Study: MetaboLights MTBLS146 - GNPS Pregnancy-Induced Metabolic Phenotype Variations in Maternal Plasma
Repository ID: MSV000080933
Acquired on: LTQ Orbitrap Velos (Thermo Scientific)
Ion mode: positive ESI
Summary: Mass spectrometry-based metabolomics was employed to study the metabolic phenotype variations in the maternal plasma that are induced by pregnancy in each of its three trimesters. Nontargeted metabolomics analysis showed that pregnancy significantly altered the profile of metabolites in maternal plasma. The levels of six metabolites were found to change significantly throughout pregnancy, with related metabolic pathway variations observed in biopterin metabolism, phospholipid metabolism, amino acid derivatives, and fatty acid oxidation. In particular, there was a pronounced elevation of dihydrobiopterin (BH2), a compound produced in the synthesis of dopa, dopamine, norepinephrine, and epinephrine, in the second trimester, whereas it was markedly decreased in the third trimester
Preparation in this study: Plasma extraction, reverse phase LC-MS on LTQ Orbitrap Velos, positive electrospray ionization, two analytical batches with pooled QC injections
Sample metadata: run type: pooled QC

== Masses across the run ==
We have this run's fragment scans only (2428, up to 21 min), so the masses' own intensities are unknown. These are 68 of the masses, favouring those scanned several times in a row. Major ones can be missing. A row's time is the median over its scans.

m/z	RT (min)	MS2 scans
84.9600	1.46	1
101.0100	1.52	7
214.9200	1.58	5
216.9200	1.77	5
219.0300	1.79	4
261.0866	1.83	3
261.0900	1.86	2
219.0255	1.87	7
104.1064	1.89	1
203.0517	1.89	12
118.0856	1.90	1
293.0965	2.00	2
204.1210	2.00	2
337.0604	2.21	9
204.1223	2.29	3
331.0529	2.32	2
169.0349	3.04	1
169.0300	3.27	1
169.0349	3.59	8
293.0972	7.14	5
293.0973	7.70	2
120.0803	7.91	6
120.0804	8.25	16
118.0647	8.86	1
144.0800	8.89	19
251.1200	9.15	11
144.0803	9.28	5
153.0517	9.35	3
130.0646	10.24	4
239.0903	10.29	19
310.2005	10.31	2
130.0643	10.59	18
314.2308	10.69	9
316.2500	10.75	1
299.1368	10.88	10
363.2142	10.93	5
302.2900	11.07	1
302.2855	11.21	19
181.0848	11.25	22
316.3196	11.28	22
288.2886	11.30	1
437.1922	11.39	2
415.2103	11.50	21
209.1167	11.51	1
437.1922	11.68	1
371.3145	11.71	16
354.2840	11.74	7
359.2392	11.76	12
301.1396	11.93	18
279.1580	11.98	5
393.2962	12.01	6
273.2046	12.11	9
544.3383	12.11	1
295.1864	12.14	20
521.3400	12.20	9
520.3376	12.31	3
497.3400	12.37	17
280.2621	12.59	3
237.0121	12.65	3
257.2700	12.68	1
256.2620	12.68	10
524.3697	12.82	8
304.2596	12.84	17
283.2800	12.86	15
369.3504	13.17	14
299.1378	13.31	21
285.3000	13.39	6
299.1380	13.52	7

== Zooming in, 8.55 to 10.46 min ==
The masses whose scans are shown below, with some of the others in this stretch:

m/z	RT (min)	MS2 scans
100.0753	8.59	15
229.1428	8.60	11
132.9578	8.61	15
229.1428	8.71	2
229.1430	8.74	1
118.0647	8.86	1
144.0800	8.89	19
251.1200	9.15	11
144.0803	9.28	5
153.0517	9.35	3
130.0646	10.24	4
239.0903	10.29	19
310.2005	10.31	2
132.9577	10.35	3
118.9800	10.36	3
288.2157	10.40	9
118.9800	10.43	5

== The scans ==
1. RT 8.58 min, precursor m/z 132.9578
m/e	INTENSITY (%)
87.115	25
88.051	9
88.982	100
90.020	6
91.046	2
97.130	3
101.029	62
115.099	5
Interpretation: Reads as inorganic or metal-containing ion. A better scan would help confirm this. Confidence 0.68.

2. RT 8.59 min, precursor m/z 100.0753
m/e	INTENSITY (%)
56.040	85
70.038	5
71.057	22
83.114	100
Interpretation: Tentative composition C5H10NO+. A better scan would help confirm this. Much of the strong signal is not assigned to this ion.

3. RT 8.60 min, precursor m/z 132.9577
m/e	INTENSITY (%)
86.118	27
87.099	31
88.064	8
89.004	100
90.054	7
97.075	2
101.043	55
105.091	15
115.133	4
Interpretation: Reads as inorganic or metal-containing ion. A better scan would help confirm this. Confidence 0.70.

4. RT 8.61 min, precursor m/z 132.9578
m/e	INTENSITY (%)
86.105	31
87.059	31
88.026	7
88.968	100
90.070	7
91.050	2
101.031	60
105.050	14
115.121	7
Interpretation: Reads as inorganic or metal-containing ion. A better scan would help confirm this. Confidence 0.70.

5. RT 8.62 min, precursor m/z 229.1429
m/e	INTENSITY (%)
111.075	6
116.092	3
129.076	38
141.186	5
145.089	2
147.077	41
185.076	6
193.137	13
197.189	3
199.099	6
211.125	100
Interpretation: Tentative composition C12H21O4+. A better scan would help confirm this. Much of the strong signal is not assigned to this ion.

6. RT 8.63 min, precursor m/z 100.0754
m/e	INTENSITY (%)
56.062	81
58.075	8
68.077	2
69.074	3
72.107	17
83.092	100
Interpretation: Tentative composition C5H10NO+. Much of the strong signal is not assigned to this ion.

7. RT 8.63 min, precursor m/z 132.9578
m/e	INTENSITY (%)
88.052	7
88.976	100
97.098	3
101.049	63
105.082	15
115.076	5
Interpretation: Reads as inorganic or metal-containing ion. A better scan would help confirm this. Confidence 0.70.

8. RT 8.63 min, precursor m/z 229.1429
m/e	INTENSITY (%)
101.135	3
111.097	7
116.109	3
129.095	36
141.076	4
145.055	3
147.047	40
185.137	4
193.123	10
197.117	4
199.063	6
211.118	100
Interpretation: Neutral losses: 2 H2O to 193.123. Tentative composition C12H21O4+. A better scan would help confirm this. Much of the strong signal is not assigned to this ion.

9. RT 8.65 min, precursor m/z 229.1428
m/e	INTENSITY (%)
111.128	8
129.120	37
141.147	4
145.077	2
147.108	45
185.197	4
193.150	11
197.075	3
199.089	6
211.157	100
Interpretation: Tentative composition C12H21O4+. A better scan would help confirm this. Much of the strong signal is not assigned to this ion.

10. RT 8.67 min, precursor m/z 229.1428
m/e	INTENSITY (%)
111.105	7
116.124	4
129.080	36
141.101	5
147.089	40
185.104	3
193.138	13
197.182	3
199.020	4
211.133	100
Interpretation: Neutral losses: H2O to 211.133. Tentative composition C12H21O4+. A better scan would help confirm this. Confidence 0.85.

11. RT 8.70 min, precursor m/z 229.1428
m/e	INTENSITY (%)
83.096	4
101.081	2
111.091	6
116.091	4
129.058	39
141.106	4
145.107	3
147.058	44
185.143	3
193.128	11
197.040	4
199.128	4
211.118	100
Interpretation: Ion formula C12H21O4+; adduct and structure open. A better scan would help confirm this. Much of the strong signal is not assigned to this ion.

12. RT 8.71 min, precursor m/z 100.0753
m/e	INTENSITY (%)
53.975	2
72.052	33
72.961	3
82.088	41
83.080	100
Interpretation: Tentative composition C5H10NO+. A better scan would help confirm this. Much of the strong signal is not assigned to this ion.

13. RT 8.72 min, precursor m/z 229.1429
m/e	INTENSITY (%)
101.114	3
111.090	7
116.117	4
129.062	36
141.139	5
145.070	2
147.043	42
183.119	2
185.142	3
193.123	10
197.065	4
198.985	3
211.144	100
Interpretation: Tentative composition C12H21O4+. A better scan would help confirm this. Much of the strong signal is not assigned to this ion.

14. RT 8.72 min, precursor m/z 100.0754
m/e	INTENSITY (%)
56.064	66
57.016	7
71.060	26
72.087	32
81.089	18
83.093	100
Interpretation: Ion formula C5H10NO+; adduct and structure open. A better scan would help confirm this. Much of the strong signal is not assigned to this ion.

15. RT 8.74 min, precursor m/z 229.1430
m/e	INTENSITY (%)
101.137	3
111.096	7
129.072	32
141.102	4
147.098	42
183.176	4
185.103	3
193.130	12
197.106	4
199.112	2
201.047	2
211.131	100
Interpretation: Neutral losses: H2O to 211.131. Tentative composition C12H21O4+. A better scan would help confirm this. Confidence 0.85.

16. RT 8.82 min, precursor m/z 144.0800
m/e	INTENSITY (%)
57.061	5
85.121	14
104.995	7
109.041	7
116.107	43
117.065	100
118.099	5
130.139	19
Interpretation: Tentative composition C10H10N+. Much of the strong signal is not assigned to this ion.

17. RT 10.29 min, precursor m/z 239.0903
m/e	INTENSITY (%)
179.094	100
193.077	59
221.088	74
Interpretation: Tentative composition C12H15O5+. A better scan would help confirm this. Much of the strong signal is not assigned to this ion.

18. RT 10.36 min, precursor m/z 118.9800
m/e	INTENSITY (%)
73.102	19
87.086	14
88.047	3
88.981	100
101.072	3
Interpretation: Reads as inorganic or metal-containing ion. A better scan would help confirm this. Confidence 0.78.

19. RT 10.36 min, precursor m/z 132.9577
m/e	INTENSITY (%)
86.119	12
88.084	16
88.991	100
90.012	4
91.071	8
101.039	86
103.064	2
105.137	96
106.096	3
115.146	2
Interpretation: Reads as inorganic or metal-containing ion. A better scan would help confirm this. Confidence 0.69.

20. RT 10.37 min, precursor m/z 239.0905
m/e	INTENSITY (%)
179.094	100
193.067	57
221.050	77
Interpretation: Tentative composition C12H15O5+. A better scan would help confirm this. Much of the strong signal is not assigned to this ion.

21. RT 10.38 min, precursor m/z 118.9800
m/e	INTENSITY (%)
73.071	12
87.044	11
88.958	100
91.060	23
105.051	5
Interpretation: Reads as inorganic or metal-containing ion. A better scan would help confirm this. Confidence 0.78.

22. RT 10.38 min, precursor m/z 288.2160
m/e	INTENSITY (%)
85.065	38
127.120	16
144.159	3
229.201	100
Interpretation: Tentative composition C15H30NO4+. A better scan would help confirm this. Much of the strong signal is not assigned to this ion.

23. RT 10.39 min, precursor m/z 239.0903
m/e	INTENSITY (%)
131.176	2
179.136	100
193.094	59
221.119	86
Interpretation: Tentative composition C12H15O5+. A better scan would help confirm this. Much of the strong signal is not assigned to this ion.

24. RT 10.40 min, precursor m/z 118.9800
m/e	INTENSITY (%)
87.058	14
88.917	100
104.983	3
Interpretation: Reads as inorganic or metal-containing ion. Confidence 0.65.

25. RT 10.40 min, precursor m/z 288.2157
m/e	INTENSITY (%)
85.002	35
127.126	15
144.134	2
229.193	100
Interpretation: Tentative composition C15H30NO4+. A better scan would help confirm this. Much of the strong signal is not assigned to this ion.

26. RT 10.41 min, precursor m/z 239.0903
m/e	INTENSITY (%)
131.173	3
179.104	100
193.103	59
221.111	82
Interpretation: Tentative composition C12H15O5+. A better scan would help confirm this. Much of the strong signal is not assigned to this ion.

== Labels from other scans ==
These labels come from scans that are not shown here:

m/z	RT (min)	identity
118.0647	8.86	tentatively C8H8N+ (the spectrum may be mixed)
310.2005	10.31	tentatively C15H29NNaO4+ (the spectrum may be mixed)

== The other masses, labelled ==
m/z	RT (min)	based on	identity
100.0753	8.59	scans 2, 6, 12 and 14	tentatively C5H10NO+ (the spectrum may be mixed)
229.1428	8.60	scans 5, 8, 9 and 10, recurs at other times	tentatively C12H21O4+ (the spectrum may be mixed) (perhaps background, or a peak's tail)
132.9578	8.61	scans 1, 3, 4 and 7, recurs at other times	probably an inorganic or metal-containing ion (perhaps background, or a peak's tail)
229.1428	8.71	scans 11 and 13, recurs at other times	probably C12H21O4+ (the spectrum may be mixed) (perhaps background, or a peak's tail)
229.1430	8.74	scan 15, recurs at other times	tentatively C12H21O4+ (perhaps background, or a peak's tail)
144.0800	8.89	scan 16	tentatively C10H10N+ (the spectrum may be mixed)
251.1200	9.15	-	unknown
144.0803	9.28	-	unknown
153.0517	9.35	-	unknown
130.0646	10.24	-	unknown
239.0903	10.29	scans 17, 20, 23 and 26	tentatively C12H15O5+ (the spectrum may be mixed)
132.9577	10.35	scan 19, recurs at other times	probably an inorganic or metal-containing ion (perhaps background, or a peak's tail)
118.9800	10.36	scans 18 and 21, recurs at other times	probably an inorganic or metal-containing ion (perhaps background, or a peak's tail)
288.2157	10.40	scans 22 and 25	tentatively C15H30NO4+ (the spectrum may be mixed)
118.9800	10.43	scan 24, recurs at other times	probably an inorganic or metal-containing ion (perhaps background, or a peak's tail)